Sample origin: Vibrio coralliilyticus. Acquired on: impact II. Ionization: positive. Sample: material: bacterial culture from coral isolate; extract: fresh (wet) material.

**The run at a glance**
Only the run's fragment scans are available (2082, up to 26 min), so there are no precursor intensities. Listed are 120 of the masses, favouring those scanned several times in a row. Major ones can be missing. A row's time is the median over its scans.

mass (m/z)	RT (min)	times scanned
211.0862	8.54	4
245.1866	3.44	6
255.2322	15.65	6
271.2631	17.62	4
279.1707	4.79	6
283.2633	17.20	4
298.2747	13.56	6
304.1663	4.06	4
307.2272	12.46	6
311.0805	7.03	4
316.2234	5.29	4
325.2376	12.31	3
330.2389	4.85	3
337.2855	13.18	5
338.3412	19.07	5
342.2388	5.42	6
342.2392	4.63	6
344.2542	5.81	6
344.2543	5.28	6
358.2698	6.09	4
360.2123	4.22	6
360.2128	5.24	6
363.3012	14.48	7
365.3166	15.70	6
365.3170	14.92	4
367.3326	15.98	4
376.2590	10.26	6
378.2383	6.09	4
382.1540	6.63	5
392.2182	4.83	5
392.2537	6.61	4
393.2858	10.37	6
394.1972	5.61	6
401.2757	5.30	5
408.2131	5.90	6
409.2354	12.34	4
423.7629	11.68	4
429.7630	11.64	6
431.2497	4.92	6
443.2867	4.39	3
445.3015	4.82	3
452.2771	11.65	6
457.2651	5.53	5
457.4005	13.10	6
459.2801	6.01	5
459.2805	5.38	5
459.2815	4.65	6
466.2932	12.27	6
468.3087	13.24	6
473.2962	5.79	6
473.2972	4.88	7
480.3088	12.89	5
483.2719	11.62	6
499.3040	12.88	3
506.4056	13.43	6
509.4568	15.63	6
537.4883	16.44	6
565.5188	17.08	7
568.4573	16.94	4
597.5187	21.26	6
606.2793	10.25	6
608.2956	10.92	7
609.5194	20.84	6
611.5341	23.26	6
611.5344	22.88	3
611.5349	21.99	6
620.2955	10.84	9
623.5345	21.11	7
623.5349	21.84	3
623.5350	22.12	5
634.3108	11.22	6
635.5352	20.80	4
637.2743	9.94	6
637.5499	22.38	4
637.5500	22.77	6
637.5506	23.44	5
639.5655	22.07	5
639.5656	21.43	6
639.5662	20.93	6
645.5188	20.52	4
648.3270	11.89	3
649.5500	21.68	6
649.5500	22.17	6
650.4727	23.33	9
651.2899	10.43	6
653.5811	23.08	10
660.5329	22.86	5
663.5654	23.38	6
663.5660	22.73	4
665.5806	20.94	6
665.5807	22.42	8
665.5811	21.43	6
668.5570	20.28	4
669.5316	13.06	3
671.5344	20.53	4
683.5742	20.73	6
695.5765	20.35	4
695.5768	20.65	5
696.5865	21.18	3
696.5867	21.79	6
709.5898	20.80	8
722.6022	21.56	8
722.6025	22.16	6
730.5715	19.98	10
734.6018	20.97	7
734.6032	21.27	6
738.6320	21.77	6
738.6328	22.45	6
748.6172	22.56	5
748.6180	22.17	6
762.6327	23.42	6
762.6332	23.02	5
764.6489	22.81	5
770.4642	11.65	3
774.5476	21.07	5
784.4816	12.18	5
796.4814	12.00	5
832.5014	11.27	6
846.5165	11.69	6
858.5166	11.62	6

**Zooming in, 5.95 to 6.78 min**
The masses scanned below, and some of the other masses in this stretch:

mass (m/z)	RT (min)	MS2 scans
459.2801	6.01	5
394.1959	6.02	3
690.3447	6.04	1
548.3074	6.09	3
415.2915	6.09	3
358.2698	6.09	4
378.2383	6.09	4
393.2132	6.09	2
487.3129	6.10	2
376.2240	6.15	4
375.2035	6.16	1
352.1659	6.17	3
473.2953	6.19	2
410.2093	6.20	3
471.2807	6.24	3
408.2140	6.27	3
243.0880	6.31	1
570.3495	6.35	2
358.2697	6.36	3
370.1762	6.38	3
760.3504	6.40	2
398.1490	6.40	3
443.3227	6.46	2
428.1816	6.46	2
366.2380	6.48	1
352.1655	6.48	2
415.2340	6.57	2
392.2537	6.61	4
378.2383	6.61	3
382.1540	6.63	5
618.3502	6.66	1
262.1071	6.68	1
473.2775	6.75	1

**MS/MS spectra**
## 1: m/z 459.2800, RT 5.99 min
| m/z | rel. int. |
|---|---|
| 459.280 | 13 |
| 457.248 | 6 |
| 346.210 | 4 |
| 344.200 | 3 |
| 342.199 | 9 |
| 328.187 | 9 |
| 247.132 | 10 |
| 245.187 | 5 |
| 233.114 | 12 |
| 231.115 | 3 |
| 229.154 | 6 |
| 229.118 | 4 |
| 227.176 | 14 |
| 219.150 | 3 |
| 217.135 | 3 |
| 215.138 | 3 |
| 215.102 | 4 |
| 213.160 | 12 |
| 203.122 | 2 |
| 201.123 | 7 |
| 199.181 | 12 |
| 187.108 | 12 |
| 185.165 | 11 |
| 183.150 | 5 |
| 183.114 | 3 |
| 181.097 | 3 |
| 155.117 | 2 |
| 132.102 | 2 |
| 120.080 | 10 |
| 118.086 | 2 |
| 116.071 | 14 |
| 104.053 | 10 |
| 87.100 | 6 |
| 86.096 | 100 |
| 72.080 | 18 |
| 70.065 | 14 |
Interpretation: Tentative composition C21H39N4O7+. (p = 0.69).
Assigned peaks: 70.065 = C4H8N+; 72.080 = C4H10N+; 86.096 = C5H12N+; 116.071 = C5H10NO2+; 120.080 = C8H10N+; 183.150 = C10H19N2O+; 185.165 = C10H21N2O+; 187.108 = C8H15N2O3+; 199.181 = C11H23N2O+; 201.123 = C9H17N2O3+; 213.160 = C11H21N2O2+; 215.102 = C9H15N2O4+; 227.176 = C12H23N2O2+; 229.118 = C10H17N2O4+; 229.154 = C11H21N2O3+; 233.114 = C9H17N2O5+; 245.187 = C12H25N2O3+; 247.132 = C15H19O3+; 328.187 = C15H26N3O5+ (C6H13NO2 lost); 459.280 = precursor

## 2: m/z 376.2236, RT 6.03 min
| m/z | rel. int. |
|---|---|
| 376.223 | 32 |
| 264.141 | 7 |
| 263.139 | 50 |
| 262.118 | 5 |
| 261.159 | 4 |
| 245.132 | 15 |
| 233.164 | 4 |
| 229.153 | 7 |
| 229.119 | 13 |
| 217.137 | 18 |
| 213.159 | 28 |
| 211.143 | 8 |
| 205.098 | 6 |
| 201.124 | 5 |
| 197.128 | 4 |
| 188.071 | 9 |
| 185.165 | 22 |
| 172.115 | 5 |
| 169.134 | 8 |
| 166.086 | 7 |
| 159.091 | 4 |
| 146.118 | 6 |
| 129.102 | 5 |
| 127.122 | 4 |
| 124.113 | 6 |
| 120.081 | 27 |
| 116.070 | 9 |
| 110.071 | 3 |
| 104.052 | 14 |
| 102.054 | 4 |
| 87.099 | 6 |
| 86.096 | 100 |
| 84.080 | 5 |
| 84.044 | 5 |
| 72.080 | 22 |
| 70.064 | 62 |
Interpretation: Ion C20H30N3O4+, likely [M+H]+ of C20H29N3O4; structure open. (p = 0.73).
Assigned peaks: 70.064 = C4H8N+; 72.080 = C4H10N+; 84.044 = C4H6NO+; 84.080 = C5H10N+; 86.096 = C5H12N+; 116.070 = C5H10NO2+; 120.081 = C8H10N+; 124.113 = C8H14N+; 129.102 = C6H13N2O+; 146.118 = C7H16NO2+; 159.091 = C10H11N2+; 166.086 = C9H12NO2+; 169.134 = C9H17N2O+; 185.165 = C10H21N2O+ (C10H9NO3 lost); 188.071 = C11H10NO2+ (C9H20N2O2 lost); 201.124 = C9H17N2O3+ (C11H13NO lost); 205.098 = C11H13N2O2+ (C9H17NO2 lost); 211.143 = C11H19N2O2+ (C9H11NO2 lost); 213.159 = C11H21N2O2+ (C9H9NO2 lost); 229.119 = C10H17N2O4+ (C10H13N lost); 229.153 = C11H21N2O3+ (C9H9NO lost); 245.132 = C19H17+; 261.159 = C15H21N2O2+ (C5H9NO2 lost); 262.118 = C13H16N3O3+ (C7H14O lost); 263.139 = C14H19N2O3+ (C6H11NO lost); 376.223 = precursor

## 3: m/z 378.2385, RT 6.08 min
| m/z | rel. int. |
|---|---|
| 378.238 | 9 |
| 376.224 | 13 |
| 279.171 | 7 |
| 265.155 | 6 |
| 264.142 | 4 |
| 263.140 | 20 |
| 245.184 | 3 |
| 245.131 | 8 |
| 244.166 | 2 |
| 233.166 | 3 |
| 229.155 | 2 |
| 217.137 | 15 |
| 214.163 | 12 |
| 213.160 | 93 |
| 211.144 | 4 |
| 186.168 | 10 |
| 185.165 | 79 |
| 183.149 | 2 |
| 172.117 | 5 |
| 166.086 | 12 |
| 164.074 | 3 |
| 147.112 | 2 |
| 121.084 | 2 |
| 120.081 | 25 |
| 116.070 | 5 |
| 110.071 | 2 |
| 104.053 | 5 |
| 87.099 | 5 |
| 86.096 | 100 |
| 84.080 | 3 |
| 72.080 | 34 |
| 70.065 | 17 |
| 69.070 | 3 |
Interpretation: [M+H]+ of C20H31N3O4; a weak lead is Leu-Val-Phe, CC(C)CC(N)C(=O)NC(C(=O)NC(Cc1ccccc1)C(=O)O)C(C)C or something close to it. (p = 0.52). Class: Polypeptides.
Assigned peaks: 70.065 = C4H8N+; 72.080 = C4H10N+; 86.096 = C5H12N+; 116.070 = C5H10NO2+; 120.081 = C8H10N+; 166.086 = C9H12NO2+; 185.165 = C10H21N2O+ (C10H11NO3 lost); 213.160 = C11H21N2O2+ (C9H11NO2 lost); 245.131 = C19H17+; 263.140 = C14H19N2O3+ (C6H13NO lost); 265.155 = C14H21N2O3+ (C6H11NO lost); 279.171 = C15H23N2O3+ (C5H9NO lost); 378.238 = precursor
Candidates for C20H31N3O4 [M+H]+, with the chance of each: Leu-Val-Phe, CC(C)CC(N)C(=O)NC(C(=O)NC(Cc1ccccc1)C(=O)O)C(C)C 18%; Ile-Val-Phe, CCC(C)C(N)C(=O)NC(C(=O)NC(Cc1ccccc1)C(=O)O)C(C)C 9%; Val-Ile-Phe, CCC(C)C(NC(=O)C(N)C(C)C)C(=O)NC(Cc1ccccc1)C(=O)O 3%; not listed 70%

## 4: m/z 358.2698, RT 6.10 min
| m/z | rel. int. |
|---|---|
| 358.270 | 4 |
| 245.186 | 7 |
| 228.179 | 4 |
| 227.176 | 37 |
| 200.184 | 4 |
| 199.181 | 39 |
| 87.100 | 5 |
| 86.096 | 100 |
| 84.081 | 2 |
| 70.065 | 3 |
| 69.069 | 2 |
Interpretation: Ion C18H36N3O4+, likely [M+H]+ of C18H35N3O4; structure open. (p = 0.99).
Assigned peaks: 86.096 = C5H12N+; 199.181 = C11H23N2O+ (C7H13NO3 lost); 227.176 = C12H23N2O2+ (C6H13NO2 lost); 245.186 = C12H25N2O3+ (C6H11NO lost); 358.270 = precursor
Candidates for C18H35N3O4 [M+H]+, with the chance of each: Leu-leu-leu, CC(C)CC(N)C(=O)NC(CC(C)C)C(=O)NC(CC(C)C)C(=O)O 15%; Ile-Ile-Ile, CCC(C)C(N)C(=O)NC(C(=O)NC(C(=O)O)C(C)CC)C(C)CC 4%; not listed 81%

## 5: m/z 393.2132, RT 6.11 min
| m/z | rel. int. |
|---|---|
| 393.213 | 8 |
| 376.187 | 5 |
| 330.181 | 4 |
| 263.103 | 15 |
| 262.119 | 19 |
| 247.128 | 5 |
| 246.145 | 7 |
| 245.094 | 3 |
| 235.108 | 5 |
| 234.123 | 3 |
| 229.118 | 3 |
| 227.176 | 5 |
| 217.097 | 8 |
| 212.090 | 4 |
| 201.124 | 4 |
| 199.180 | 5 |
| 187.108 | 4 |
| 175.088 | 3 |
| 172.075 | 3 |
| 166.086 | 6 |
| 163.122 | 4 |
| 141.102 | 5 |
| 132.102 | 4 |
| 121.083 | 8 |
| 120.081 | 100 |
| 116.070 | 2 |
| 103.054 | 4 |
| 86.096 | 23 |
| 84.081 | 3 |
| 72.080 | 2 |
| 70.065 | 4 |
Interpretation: Ion C19H29N4O5+, likely [M+H]+ of C19H28N4O5; structure open. (p = 0.97). Class: Polypeptides.
Assigned peaks: 70.065 = C4H8N+; 86.096 = C5H12N+; 120.081 = C8H10N+; 132.102 = C6H14NO2+; 141.102 = C7H13N2O+; 163.122 = C10H15N2+; 166.086 = C9H12NO2+; 199.180 = C11H23N2O+ (C8H6N2O4 lost); 217.097 = C12H13N2O2+ (C7H16N2O3 lost); 227.176 = C12H23N2O2+ (C7H6N2O3 lost); 235.108 = C12H15N2O3+ (C7H14N2O2 lost); 246.145 = C10H20N3O4+ (C9H9NO lost); 247.128 = C10H19N2O5+ (C9H10N2 lost); 262.119 = C13H16N3O3+ (C6H13NO2 lost); 263.103 = C13H15N2O4+ (C6H14N2O lost); 376.187 = C19H26N3O5+ (NH3 lost); 393.213 = precursor
Candidates for C19H28N4O5 [M+H]+, with the chance of each: Phe-Asn-Ile, CCC(C)C(NC(=O)C(CC(N)=O)NC(=O)C(N)Cc1ccccc1)C(=O)O 12%; Phe-Asn-Leu, CC(C)CC(NC(=O)C(CC(N)=O)NC(=O)C(N)Cc1ccccc1)C(=O)O 4%; not listed 84%

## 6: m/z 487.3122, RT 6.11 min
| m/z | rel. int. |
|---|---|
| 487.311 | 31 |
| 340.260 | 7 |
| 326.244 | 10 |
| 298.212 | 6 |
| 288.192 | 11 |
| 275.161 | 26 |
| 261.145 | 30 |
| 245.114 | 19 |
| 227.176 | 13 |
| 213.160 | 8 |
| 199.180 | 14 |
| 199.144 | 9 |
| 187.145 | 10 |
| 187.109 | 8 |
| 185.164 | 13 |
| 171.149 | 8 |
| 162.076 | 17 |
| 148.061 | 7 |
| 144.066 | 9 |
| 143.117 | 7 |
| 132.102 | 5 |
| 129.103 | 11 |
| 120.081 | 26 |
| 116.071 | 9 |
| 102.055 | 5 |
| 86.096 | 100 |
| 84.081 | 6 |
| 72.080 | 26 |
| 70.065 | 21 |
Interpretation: Fragments with one fitting formula: 144.066 C6H10NO3+, 129.103 C6H13N2O+, 120.081 C8H10N+, 116.071 C5H10NO2+, 102.055 C4H8NO2+, 86.096 C5H12N+, 84.081 C5H10N+, 72.080 C4H10N+, 70.065 C4H8N+.

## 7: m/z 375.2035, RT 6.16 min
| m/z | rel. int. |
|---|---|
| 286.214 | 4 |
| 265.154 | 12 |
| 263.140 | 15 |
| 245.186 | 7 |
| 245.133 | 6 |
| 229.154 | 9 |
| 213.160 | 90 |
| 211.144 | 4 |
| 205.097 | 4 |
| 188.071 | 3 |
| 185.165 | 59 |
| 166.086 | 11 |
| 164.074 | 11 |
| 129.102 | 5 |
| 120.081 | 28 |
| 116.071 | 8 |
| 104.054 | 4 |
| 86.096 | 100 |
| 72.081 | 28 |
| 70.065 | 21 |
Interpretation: Tentative composition C19H27N4O4+. Another ion of the same compound would help confirm this. (p = 0.86).
Assigned peaks: 70.065 = C4H8N+; 72.081 = C4H10N+; 86.096 = C5H12N+; 116.071 = C5H10NO2+; 120.081 = C8H10N+; 129.102 = C6H13N2O+; 166.086 = C9H12NO2+; 185.165 = C10H21N2O+ (C9H6N2O3 lost); 211.144 = C11H19N2O2+ (C8H8N2O2 lost); 213.160 = C11H21N2O2+ (C8H6N2O2 lost); 229.154 = C11H21N2O3+ (C8H6N2O lost); 263.140 = C14H19N2O3+ (C5H8N2O lost); 265.154 = C14H21N2O3+ (C5H6N2O lost)

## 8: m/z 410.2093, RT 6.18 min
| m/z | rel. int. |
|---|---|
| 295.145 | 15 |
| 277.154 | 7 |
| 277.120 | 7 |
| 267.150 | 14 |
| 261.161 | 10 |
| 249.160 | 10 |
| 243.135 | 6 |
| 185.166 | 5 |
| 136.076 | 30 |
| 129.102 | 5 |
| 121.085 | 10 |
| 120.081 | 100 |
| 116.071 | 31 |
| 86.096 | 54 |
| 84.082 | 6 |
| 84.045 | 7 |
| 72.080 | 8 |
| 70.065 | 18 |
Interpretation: Fragments with one fitting formula: 120.081 C8H10N+, 116.071 C5H10NO2+, 86.096 C5H12N+, 84.082 C5H10N+, 84.045 C4H6NO+, 72.080 C4H10N+, 70.065 C4H8N+. Formula candidates: C23H28N3O4+ 0.12.

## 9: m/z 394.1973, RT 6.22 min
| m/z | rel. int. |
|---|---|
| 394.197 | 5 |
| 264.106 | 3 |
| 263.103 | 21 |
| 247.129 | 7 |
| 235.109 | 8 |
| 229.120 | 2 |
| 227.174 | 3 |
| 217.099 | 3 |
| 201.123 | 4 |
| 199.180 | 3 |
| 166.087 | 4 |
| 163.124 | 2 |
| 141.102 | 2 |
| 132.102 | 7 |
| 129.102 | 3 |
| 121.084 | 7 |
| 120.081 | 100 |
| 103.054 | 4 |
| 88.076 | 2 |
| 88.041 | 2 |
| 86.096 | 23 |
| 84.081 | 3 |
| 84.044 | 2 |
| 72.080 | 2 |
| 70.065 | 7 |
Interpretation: [M+H]+ of C19H27N3O6; a weak lead is Leu-Asp-Phe, CC(C)CC(N)C(=O)NC(CC(=O)O)C(=O)NC(Cc1ccccc1)C(=O)O or something close to it. (p = 0.53).
Assigned peaks: 70.065 = C4H8N+; 86.096 = C5H12N+; 120.081 = C8H10N+; 132.102 = C6H14NO2+; 235.109 = C12H15N2O3+ (C7H13NO3 lost); 247.129 = C10H19N2O5+ (C9H9NO lost); 263.103 = C13H15N2O4+ (C6H13NO2 lost); 394.197 = precursor

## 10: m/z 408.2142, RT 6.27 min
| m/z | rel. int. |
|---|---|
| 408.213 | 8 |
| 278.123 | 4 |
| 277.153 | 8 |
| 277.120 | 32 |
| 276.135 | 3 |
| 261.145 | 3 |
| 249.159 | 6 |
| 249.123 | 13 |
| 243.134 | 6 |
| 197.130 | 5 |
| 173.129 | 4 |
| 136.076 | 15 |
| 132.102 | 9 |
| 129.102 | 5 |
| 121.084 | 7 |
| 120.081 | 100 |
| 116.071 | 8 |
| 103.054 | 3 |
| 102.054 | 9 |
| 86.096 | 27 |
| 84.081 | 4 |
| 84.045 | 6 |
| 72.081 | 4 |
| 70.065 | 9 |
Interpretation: Ion C20H30N3O6+, likely [M+H]+ of C20H29N3O6; structure open. (p = 0.95). Class: Polypeptides.
Assigned peaks: 70.065 = C4H8N+; 72.081 = C4H10N+; 84.045 = C4H6NO+; 86.096 = C5H12N+; 102.054 = C4H8NO2+; 116.071 = C5H10NO2+; 120.081 = C8H10N+; 129.102 = C6H13N2O+; 132.102 = C6H14NO2+; 136.076 = C8H10NO+; 173.129 = C8H17N2O2+; 197.130 = C10H17N2O2+; 243.134 = C11H19N2O4+ (C9H11NO2 lost); 249.123 = C13H17N2O3+ (C7H13NO3 lost); 249.159 = C14H21N2O2+ (C6H9NO4 lost); 277.120 = C14H17N2O4+ (C6H13NO2 lost); 277.153 = C15H21N2O3+ (C5H9NO3 lost); 408.213 = precursor
Candidates for C20H29N3O6 [M+H]+, with the chance of each: Glu-Phe-Ile, CCC(C)C(NC(=O)C(Cc1ccccc1)NC(=O)C(N)CCC(=O)O)C(=O)O 10%; Glu-Ile-Phe, CCC(C)C(NC(=O)C(N)CCC(=O)O)C(=O)NC(Cc1ccccc1)C(=O)O 7%; not listed 83%

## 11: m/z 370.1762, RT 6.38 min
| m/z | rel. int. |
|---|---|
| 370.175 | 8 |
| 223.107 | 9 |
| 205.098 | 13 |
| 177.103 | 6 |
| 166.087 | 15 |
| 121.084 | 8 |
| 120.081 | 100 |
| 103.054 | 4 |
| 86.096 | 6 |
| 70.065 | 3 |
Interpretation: [M+H]+ of C20H23N3O4; probably Phe-Gly-Phe, NC(Cc1ccccc1)C(=O)NCC(=O)NC(Cc1ccccc1)C(=O)O or a near isomer. (p = 0.77).
Assigned peaks: 86.096 = C5H12N+; 103.054 = C8H7+; 120.081 = C8H10N+; 166.087 = C9H12NO2+; 177.103 = C10H13N2O+ (C10H11NO3 lost); 205.098 = C11H13N2O2+ (C9H11NO2 lost); 223.107 = C11H15N2O3+ (C9H9NO lost); 370.175 = precursor

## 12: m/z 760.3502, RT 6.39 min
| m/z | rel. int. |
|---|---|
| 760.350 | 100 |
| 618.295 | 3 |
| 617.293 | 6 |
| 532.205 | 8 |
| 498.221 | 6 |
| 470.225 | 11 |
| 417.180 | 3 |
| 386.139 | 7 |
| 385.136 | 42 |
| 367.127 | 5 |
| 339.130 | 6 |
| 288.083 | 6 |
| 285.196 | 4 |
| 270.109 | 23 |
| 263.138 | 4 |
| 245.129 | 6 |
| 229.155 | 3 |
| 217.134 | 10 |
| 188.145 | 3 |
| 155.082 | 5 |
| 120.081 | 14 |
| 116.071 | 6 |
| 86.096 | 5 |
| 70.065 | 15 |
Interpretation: Fragments with one fitting formula: 120.081 C8H10N+, 116.071 C5H10NO2+, 86.096 C5H12N+, 70.065 C4H8N+.

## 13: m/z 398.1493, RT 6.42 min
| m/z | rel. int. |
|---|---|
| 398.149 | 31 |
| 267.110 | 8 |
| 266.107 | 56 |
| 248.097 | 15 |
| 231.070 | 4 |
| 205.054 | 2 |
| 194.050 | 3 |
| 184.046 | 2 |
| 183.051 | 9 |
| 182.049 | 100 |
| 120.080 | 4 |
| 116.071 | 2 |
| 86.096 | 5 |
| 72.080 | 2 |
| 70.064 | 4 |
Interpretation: [M+H]+ of C16H23N5O5S; best candidate, uncertain: 2-Methylthioribosyl-trans-zeatin, CSc1nc(NCC=C(C)CO)c2ncn(C3OC(CO)C(O)C3O)c2n1. (p = 0.68).
Assigned peaks: 86.096 = C5H12N+; 120.080 = C8H10N+; 266.107 = C11H16N5OS+ (C5H8O4 lost); 398.149 = precursor
Candidates for C16H23N5O5S [M+H]+, with the chance of each: 2-Methylthioribosyl-trans-zeatin, CSc1nc(NCC=C(C)CO)c2ncn(C3OC(CO)C(O)C3O)c2n1 68%; not listed 32%

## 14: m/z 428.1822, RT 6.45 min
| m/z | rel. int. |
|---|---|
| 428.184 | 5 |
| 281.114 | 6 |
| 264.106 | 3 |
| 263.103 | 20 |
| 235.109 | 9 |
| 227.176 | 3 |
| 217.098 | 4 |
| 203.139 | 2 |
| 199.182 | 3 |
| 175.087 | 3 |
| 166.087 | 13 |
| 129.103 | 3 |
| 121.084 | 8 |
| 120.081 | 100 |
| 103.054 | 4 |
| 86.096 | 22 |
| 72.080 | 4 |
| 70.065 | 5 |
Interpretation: [M+H]+ of C22H25N3O6; a weak lead is Phe-Asp-Phe, NC(Cc1ccccc1)C(=O)NC(CC(=O)O)C(=O)NC(Cc1ccccc1)C(=O)O or something close to it. (p = 0.66).
Assigned peaks: 70.065 = C4H8N+; 86.096 = C5H12N+; 103.054 = C8H7+; 120.081 = C8H10N+; 166.087 = C9H12NO2+; 235.109 = C12H15N2O3+ (C10H11NO3 lost); 263.103 = C13H15N2O4+ (C9H11NO2 lost); 281.114 = C13H17N2O5+ (C9H9NO lost); 428.184 = precursor

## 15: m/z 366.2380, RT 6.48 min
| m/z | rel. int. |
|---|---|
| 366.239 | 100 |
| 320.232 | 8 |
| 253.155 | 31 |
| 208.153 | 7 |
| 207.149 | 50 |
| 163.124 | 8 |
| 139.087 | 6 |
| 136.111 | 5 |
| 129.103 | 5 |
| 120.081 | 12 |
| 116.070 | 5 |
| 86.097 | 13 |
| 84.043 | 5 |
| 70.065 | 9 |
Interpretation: Ion C19H32N3O4+, likely [M+H]+ of C19H31N3O4; structure open. (p = 0.71). Class: Carboxylic acids and derivatives.
Assigned peaks: 70.065 = C4H8N+; 86.097 = C5H12N+; 116.070 = C5H10NO2+; 120.081 = C8H10N+; 129.103 = C6H13N2O+; 136.111 = C9H14N+; 139.087 = C7H11N2O+; 163.124 = C10H15N2+; 207.149 = C12H19N2O+ (C7H13NO3 lost); 253.155 = C13H21N2O3+ (C6H11NO lost); 320.232 = C18H30N3O2+ (CH2O2 lost); 366.239 = precursor

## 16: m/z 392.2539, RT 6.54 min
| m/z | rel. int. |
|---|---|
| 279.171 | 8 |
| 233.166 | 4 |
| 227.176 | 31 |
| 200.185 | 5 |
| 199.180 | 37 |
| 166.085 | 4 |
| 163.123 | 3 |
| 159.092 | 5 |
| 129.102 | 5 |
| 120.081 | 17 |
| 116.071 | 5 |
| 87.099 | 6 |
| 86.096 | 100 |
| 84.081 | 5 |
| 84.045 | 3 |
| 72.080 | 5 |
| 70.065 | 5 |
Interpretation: Ion C21H34N3O4+, likely [M+H]+ of C21H33N3O4; structure open. (p = 0.97). Class: Polypeptides.
Assigned peaks: 70.065 = C4H8N+; 84.081 = C5H10N+; 86.096 = C5H12N+; 116.071 = C5H10NO2+; 120.081 = C8H10N+; 129.102 = C6H13N2O+; 159.092 = C10H11N2+; 199.180 = C11H23N2O+ (C10H11NO3 lost); 227.176 = C12H23N2O2+ (C9H11NO2 lost); 279.171 = C15H23N2O3+ (C6H11NO lost)
Candidates for C21H33N3O4 [M+H]+, with the chance of each: Leu-Leu-Phe, CC(C)CC(N)C(=O)NC(CC(C)C)C(=O)NC(Cc1ccccc1)C(=O)O 14%; Ile-Leu-Phe, CCC(C)C(N)C(=O)NC(CC(C)C)C(=O)NC(Cc1ccccc1)C(=O)O 5%; Ile-Ile-Phe, CCC(C)C(N)C(=O)NC(C(=O)NC(Cc1ccccc1)C(=O)O)C(C)CC 4%; Leu-Ile-Phe, CCC(C)C(NC(=O)C(N)CC(C)C)C(=O)NC(Cc1ccccc1)C(=O)O 3%; not listed 74%

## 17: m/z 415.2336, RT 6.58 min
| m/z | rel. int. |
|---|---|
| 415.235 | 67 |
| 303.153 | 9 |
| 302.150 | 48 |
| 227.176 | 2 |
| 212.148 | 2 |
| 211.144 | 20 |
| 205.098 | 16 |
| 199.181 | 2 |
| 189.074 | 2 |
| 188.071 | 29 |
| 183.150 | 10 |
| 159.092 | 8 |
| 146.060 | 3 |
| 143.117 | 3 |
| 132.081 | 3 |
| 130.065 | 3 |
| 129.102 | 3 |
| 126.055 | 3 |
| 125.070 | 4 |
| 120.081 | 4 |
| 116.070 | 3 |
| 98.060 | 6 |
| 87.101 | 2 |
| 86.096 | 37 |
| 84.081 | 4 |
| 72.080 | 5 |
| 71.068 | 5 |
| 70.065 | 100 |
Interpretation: Ion C22H31N4O4+, likely [M+H]+ of C22H30N4O4; structure open. (p = 0.98). Class: Carboxylic acids and derivatives.
Assigned peaks: 70.065 = C4H8N+; 72.080 = C4H10N+; 86.096 = C5H12N+; 98.060 = C5H8NO+; 120.081 = C8H10N+; 159.092 = C10H11N2+; 183.150 = C10H19N2O+; 188.071 = C11H10NO2+; 205.098 = C11H13N2O2+; 211.144 = C11H19N2O2+; 302.150 = C16H20N3O3+ (C6H11NO lost); 415.235 = precursor
Candidates for C22H30N4O4 [M+H]+, with the chance of each: CC(C)CC(N)C(=O)N1CCCC1C(=O)NC(Cc1c[nH]c2ccccc12)C(=O)O 17%; CCC(C)C(N)C(=O)N1CCCC1C(=O)NC(Cc1c[nH]c2ccccc12)C(=O)O 6%; not listed 77%

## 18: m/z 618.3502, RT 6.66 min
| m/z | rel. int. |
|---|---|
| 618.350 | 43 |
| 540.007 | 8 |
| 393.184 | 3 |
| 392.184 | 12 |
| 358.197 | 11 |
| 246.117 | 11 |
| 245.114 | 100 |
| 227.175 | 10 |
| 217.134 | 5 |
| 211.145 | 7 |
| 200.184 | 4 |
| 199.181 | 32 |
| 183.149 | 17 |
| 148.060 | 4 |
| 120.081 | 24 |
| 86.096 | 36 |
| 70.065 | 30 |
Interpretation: Ion C31H48N5O8+, likely [M+H]+ of C31H47N5O8; structure open. (p = 0.90). Class: Polypeptides. This scan alone may not settle the call.
Assigned peaks: 70.065 = C4H8N+; 86.096 = C5H12N+; 120.081 = C8H10N+; 183.149 = C10H19N2O+; 199.181 = C11H23N2O+; 211.145 = C11H19N2O2+; 217.134 = C13H17N2O+; 227.175 = C12H23N2O2+; 245.114 = C10H17N2O5+; 358.197 = C16H28N3O6+; 392.184 = C19H26N3O6+; 618.350 = precursor

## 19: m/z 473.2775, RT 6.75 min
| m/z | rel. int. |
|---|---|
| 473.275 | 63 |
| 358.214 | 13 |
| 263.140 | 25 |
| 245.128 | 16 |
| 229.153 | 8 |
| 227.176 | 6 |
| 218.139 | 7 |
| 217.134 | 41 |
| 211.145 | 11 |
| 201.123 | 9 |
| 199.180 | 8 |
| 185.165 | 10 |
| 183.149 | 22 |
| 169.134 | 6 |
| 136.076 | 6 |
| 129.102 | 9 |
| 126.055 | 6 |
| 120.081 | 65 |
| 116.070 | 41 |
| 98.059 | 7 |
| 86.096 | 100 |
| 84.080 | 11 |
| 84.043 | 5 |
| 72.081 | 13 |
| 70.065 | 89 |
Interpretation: Fragments with one fitting formula: 169.134 C9H17N2O+, 120.081 C8H10N+, 116.070 C5H10NO2+, 86.096 C5H12N+, 84.080 C5H10N+, 72.081 C4H10N+, 70.065 C4H8N+.

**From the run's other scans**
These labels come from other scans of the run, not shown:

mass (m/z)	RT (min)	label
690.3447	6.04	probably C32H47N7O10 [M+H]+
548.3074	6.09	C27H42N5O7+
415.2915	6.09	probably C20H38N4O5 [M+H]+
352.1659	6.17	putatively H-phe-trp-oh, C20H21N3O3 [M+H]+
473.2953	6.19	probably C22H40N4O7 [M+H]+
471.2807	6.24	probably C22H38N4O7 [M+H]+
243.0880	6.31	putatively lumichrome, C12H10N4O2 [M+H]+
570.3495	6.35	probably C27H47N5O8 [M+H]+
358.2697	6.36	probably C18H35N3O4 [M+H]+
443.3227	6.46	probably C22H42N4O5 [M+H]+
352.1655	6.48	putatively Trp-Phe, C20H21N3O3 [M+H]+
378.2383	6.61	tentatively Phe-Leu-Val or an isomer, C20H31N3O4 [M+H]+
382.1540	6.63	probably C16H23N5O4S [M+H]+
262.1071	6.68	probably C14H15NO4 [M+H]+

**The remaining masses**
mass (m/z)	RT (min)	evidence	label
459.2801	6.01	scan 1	tentatively C21H39N4O7+
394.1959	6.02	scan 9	tentatively Leu-Asp-Phe or an isomer, C19H27N3O6 [M+H]+
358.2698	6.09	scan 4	probably C18H35N3O4 [M+H]+
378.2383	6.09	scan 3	tentatively Leu-Val-Phe or an isomer, C20H31N3O4 [M+H]+
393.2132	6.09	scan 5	probably C19H28N4O5 [M+H]+
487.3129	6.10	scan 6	not assigned
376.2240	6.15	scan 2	probably C20H29N3O4 [M+H]+
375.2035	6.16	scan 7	tentatively C19H27N4O4+
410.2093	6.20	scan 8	not assigned
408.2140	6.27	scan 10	probably C20H29N3O6 [M+H]+
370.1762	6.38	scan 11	likely Phe-Gly-Phe or an isomer, C20H23N3O4 [M+H]+
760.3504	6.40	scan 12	not assigned
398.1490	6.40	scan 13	tentatively 2-Methylthioribosyl-trans-zeatin, C16H23N5O5S [M+H]+
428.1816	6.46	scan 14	tentatively Phe-Asp-Phe or an isomer, C22H25N3O6 [M+H]+
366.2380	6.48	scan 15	probably C19H31N3O4 [M+H]+
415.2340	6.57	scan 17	probably C22H30N4O4 [M+H]+
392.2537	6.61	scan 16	probably C21H33N3O4 [M+H]+
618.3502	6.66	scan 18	probably C31H47N5O8 [M+H]+
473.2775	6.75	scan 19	not assigned